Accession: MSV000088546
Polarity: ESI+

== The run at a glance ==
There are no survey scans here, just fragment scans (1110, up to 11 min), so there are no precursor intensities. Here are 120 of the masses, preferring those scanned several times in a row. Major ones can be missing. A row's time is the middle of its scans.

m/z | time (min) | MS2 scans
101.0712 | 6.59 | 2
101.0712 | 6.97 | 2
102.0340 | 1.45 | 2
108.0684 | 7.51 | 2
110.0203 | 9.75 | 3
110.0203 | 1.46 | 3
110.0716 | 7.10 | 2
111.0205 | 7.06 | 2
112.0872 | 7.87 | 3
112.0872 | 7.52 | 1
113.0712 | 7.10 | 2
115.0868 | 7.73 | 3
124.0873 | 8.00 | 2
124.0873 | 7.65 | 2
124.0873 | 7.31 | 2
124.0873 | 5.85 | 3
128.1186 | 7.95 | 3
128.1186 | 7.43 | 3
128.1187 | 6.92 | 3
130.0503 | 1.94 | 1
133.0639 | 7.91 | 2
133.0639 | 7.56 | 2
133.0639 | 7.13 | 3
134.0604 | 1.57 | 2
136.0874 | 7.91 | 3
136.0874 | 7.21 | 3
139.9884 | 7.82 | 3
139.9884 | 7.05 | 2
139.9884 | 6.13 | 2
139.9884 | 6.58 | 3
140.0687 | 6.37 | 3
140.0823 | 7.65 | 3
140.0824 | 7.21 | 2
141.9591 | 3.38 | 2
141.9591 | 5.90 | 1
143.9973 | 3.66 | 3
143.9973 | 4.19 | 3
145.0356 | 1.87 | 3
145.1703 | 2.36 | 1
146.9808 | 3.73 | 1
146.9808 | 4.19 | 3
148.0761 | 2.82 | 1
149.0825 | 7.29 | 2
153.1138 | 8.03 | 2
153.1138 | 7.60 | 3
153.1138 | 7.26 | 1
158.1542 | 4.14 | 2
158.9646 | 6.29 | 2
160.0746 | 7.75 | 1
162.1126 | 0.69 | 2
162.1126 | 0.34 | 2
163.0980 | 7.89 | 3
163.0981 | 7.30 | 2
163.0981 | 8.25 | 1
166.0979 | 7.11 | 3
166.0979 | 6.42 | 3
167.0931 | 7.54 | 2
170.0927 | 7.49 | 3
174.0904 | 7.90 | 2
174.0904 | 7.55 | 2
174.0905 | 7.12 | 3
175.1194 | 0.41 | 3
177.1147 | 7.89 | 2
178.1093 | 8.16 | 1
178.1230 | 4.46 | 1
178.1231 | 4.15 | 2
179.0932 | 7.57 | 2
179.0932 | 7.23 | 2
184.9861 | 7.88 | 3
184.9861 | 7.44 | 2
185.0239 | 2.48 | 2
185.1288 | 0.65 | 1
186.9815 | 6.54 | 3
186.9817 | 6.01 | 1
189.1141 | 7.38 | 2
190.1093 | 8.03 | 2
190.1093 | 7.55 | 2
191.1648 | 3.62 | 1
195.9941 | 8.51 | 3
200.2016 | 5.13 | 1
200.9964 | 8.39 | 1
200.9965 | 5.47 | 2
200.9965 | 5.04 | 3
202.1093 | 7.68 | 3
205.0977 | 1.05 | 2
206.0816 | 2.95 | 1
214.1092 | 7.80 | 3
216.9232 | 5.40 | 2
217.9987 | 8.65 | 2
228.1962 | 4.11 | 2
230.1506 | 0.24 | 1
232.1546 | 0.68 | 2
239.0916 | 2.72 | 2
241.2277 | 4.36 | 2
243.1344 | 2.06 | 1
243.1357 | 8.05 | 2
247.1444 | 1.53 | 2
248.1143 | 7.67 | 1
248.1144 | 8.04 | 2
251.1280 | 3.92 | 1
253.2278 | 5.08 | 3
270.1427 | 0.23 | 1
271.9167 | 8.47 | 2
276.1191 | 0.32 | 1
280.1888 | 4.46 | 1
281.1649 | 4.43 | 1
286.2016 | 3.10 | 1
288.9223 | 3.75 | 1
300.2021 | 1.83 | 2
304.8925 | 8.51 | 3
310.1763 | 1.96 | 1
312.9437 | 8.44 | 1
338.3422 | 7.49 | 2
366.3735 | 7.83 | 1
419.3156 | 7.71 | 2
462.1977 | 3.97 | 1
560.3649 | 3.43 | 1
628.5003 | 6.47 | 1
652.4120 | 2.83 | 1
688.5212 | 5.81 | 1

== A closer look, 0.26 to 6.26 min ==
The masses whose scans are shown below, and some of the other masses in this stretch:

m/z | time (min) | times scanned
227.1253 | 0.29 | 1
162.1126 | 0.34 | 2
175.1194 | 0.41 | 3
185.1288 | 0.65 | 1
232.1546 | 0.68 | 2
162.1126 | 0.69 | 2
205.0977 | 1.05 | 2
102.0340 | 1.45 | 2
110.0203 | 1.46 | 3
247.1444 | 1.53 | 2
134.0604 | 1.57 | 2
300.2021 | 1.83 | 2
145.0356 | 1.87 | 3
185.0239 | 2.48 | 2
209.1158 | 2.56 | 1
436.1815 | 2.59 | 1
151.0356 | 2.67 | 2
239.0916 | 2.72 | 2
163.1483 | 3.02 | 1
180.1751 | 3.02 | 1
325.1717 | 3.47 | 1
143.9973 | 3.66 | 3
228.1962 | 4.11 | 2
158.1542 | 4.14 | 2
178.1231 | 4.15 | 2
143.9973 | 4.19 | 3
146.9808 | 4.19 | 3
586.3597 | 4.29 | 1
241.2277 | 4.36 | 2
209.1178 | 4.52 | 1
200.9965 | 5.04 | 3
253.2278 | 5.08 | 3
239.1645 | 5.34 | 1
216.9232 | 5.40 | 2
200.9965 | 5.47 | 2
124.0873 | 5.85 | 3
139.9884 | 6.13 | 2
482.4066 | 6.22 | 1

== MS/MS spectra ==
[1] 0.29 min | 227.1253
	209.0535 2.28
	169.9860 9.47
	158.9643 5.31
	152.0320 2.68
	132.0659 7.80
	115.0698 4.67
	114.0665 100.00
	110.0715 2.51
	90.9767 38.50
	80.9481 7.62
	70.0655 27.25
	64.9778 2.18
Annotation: Composition C8H15N6O2+; not identified further.
Assigned peaks:
m/z 114.0665 C4H8N3O+
m/z 70.0655 C4H8N+

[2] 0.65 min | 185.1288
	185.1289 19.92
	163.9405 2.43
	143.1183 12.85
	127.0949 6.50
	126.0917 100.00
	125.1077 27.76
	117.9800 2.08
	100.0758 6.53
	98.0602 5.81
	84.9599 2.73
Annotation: Composition C9H17N2O2+; not identified further.
Assigned peaks:
m/z 185.1289 precursor
m/z 143.1183 C7H15N2O+ loss of C2H2O
m/z 126.0917 C7H12NO+ loss of C2H5NO
m/z 125.1077 C7H13N2+ loss of C2H4O2
m/z 100.0758 C5H10NO+ loss of C4H7NO
m/z 98.0602 C5H8NO+ loss of C4H9NO

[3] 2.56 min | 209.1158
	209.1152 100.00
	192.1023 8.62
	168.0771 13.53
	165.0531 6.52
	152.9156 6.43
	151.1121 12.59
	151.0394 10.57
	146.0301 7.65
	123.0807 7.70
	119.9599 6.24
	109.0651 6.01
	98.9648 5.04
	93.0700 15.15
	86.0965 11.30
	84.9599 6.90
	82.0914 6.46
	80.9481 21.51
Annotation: Small ions: 168.0771 C7H10N3O2+, 151.1121 C10H15O+, 123.0807 C8H11O+, 109.0651 C7H9O+, 93.0700 C7H9+, 86.0965 C5H12N+. Commonly read as 86.0965 (leucine or isoleucine immonium), though other structures fit. Formula: undetermined. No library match.

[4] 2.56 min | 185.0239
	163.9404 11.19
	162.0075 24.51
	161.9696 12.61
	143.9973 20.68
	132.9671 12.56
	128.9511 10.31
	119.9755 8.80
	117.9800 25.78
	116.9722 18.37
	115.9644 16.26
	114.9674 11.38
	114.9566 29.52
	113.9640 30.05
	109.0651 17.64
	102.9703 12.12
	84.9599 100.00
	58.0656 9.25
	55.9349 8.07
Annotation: Reads as inorganic or metal-containing ion.

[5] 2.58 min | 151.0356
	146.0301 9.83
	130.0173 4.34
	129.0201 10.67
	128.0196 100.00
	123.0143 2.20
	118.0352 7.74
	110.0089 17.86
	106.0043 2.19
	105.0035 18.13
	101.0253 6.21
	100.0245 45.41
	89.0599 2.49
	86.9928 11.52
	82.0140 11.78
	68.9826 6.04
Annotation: Reads as magnesium adduct ion (MgC5H7N2O2+).

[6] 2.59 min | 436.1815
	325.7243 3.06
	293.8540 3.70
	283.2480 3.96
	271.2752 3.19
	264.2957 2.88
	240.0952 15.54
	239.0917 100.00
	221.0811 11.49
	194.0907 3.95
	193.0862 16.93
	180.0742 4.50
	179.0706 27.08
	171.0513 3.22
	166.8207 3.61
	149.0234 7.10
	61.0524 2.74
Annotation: Ion C18H30NO11+, likely [M+NH4]+ of C18H26O11; structure open.
Assigned peaks:
m/z 239.0917 C12H15O5+
m/z 221.0811 C12H13O4+
m/z 193.0862 C11H13O3+
m/z 179.0706 C10H11O3+
m/z 149.0234 C8H5O3+

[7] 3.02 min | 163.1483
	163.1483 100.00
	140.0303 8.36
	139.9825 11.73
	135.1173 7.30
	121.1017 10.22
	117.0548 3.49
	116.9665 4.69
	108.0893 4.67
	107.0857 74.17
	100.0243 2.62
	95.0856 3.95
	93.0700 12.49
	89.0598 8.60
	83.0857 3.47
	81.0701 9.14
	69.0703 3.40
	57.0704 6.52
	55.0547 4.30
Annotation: Composition C12H19+; not identified further.
Assigned peaks:
m/z 163.1483 precursor
m/z 135.1173 C10H15+ loss of C2H4
m/z 121.1017 C9H13+ loss of C3H6
m/z 107.0857 C8H11+ loss of C4H8
m/z 95.0856 C7H11+ loss of C5H8
m/z 93.0700 C7H9+ loss of C5H10
m/z 83.0857 C6H11+ loss of C6H8
m/z 81.0701 C6H9+ loss of C6H10
m/z 69.0703 C5H9+ loss of C7H10
m/z 57.0704 C4H9+
m/z 55.0547 C4H7+

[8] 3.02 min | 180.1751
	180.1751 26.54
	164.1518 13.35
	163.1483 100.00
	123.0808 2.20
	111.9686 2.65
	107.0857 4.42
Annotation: Composition C12H22N+; not identified further. Class: Organonitrogen compounds.
Assigned peaks:
m/z 180.1751 precursor
m/z 163.1483 C12H19+ loss of NH3
m/z 107.0857 C8H11+ loss of C4H11N

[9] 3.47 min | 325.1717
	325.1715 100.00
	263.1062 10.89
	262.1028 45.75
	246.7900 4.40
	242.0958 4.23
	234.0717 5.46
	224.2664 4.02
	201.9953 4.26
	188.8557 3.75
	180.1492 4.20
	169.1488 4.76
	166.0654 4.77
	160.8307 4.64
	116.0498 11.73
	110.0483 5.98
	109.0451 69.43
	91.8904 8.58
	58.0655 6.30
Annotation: Best structure, with high confidence: Citalopram, CN(C)CCCC1(c2ccc(F)cc2)OCc2cc(C#N)ccc21 (C20H21FN2O, [M+H]+). Class: Benzene and substituted derivatives.
Assigned peaks:
m/z 325.1715 precursor
m/z 262.1028 C18H13FN+
m/z 166.0654 C12H8N+
m/z 116.0498 C8H6N+
m/z 109.0451 C7H6F+ fluorobenzyl
m/z 58.0655 C3H8N+ dimethyliminium
Structure candidates for C20H21FN2O [M+H]+, most likely first:
Citalopram, CN(C)CCCC1(c2ccc(F)cc2)OCc2cc(C#N)ccc21 95%
other 5%

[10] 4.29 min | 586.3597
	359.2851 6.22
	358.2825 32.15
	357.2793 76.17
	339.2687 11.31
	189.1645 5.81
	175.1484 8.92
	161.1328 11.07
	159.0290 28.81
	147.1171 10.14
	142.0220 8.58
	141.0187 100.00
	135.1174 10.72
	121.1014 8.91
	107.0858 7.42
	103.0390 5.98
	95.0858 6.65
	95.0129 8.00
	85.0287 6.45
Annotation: Ion C30H52NO10+, likely [M+NH4]+ of C30H48O10; structure open. Class: Steroids and steroid derivatives.
Assigned peaks:
m/z 357.2793 C24H37O2+
m/z 189.1645 C14H21+
m/z 175.1484 C13H19+
m/z 161.1328 C12H17+
m/z 159.0290 C6H7O5+
m/z 147.1171 C11H15+
m/z 141.0187 C6H5O4+
m/z 135.1174 C10H15+
m/z 121.1014 C9H13+
m/z 107.0858 C8H11+
m/z 103.0390 C4H7O3+
m/z 95.0858 C7H11+
m/z 95.0129 C5H3O2+
m/z 85.0287 C4H5O2+
Structure candidates for C30H48O10 [M+NH4]+, most likely first:
hyodeoxycholate 6-O-(beta-glucuronate), CC(CCC(=O)O)C1CCC2C3CC(OC4OC(C(=O)O)C(O)C(O)C4O)C4CC(O)CCC4(C)C3CCC12C 10%
CC(CCC(=O)O)C1CCC2C3C(O)CC4CC(OC5OC(C(=O)O)C(O)C(O)C5O)CCC4(C)C3CCC12C 10%
chenodeoxycholoyl-24-O-(beta-glucuronate), CC(CCC(=O)OC1OC(C(=O)O)C(O)C(O)C1O)C1CCC2C3C(O)CC4CC(O)CCC4(C)C3CCC12C 5%
deoxycholic acid 3-glucuronide, CC(CCC(=O)O)C1CCC2C3CCC4CC(OC5OC(C(=O)O)C(O)C(O)C5O)CCC4(C)C3CC(O)C12C 4%
other 71%

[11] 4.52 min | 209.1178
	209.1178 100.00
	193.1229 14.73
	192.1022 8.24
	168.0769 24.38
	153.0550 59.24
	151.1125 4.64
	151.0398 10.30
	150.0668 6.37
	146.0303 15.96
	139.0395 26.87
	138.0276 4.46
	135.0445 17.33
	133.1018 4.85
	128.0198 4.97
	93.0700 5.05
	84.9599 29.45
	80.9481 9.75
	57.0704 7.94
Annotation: Composition C12H17O3+; not identified further.
Assigned peaks:
m/z 209.1178 precursor
m/z 153.0550 C8H9O3+ loss of C4H8
m/z 151.1125 C10H15O+ loss of C2H2O2
m/z 151.0398 C8H7O3+ loss of C4H10
m/z 139.0395 C7H7O3+ loss of C5H10
m/z 135.0445 C8H7O2+ loss of C4H10O
m/z 133.1018 C10H13+ loss of C2H4O3
m/z 93.0700 C7H9+
m/z 57.0704 C4H9+
Structure candidates for C12H16O3 [M+H]+, most likely first:
Primin, CCCCCC1=CC(=O)C=C(OC)C1=O 6%
butyl 4-methoxybenzoate, CCCCOC(=O)c1ccc(OC)cc1 4%
other 90%

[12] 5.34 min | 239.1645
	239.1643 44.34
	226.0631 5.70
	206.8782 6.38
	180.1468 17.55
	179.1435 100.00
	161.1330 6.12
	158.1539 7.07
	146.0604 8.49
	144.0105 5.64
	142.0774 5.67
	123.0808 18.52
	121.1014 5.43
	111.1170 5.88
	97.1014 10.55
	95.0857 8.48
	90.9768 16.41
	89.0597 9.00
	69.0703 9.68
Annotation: Ion C14H23O3+, likely [M+H]+ of C14H22O3; structure open.
Assigned peaks:
m/z 239.1643 precursor
m/z 179.1435 C12H19O+ loss of C2H4O2
m/z 161.1330 C12H17+ loss of C2H6O3
m/z 123.0808 C8H11O+
m/z 121.1014 C9H13+
m/z 111.1170 C8H15+
m/z 97.1014 C7H13+
m/z 95.0857 C7H11+
m/z 69.0703 C5H9+
Structure candidates for C14H22O3 [M+H]+, most likely first:
3,4-Dimethyl-5-pentyl-2-furanpropanoic acid, CCCCCc1oc(CCC(=O)O)c(C)c1C 18%
other 82%

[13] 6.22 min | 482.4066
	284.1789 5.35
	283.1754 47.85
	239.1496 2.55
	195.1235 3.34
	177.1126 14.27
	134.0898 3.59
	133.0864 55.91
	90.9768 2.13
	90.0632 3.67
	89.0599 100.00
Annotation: Ion C25H56NO7+, likely [M+NH4]+ of C25H52O7; structure open. Class: Organooxygen compounds.
Assigned peaks:
m/z 283.1754 C12H27O7+
Structure candidates for C25H52O7 [M+NH4]+, most likely first:
CCCCCCCCCCCCCOCCOCCOCCOCCOCCOCCO 28%
CCCCCCCCCCCC(C)OCCOCCOCCOCCOCCOCCO (in silico) 6%
other 66%

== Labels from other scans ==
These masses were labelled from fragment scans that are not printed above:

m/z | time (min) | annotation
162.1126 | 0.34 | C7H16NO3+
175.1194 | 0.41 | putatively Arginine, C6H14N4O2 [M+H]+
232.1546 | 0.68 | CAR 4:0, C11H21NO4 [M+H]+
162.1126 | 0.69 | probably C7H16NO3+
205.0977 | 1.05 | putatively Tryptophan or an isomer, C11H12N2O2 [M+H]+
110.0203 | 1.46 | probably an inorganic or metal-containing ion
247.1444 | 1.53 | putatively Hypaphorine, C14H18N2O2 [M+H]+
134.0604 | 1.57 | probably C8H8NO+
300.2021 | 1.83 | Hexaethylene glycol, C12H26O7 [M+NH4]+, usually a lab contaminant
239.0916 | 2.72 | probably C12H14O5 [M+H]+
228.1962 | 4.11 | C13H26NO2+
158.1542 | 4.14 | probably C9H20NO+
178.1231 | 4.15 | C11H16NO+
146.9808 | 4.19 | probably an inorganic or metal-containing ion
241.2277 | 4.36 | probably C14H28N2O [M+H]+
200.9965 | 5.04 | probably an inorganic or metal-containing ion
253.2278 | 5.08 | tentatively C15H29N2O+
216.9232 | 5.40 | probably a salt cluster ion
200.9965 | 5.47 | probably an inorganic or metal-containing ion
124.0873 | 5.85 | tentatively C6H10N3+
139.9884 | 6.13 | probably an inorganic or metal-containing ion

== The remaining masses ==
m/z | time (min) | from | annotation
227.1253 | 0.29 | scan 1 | C8H15N6O2+
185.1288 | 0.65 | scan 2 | C9H17N2O2+
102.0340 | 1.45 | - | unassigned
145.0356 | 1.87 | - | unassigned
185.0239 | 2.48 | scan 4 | probably an inorganic or metal-containing ion
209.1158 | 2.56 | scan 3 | unassigned
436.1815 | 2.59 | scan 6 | probably C18H26O11 [M+NH4]+
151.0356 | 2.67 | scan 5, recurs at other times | probably a magnesium adduct ion (perhaps background, or a peak's tail)
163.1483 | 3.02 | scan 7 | C12H19+
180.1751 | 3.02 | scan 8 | C12H22N+
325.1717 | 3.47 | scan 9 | Citalopram, C20H21FN2O [M+H]+
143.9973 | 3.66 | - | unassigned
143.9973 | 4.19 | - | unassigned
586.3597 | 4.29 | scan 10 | probably C30H48O10 [M+NH4]+
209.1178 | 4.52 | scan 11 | C12H17O3+
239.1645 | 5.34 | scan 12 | probably C14H22O3 [M+H]+
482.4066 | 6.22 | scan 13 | probably C25H52O7 [M+NH4]+, in a PEG-type series, so probably a contaminant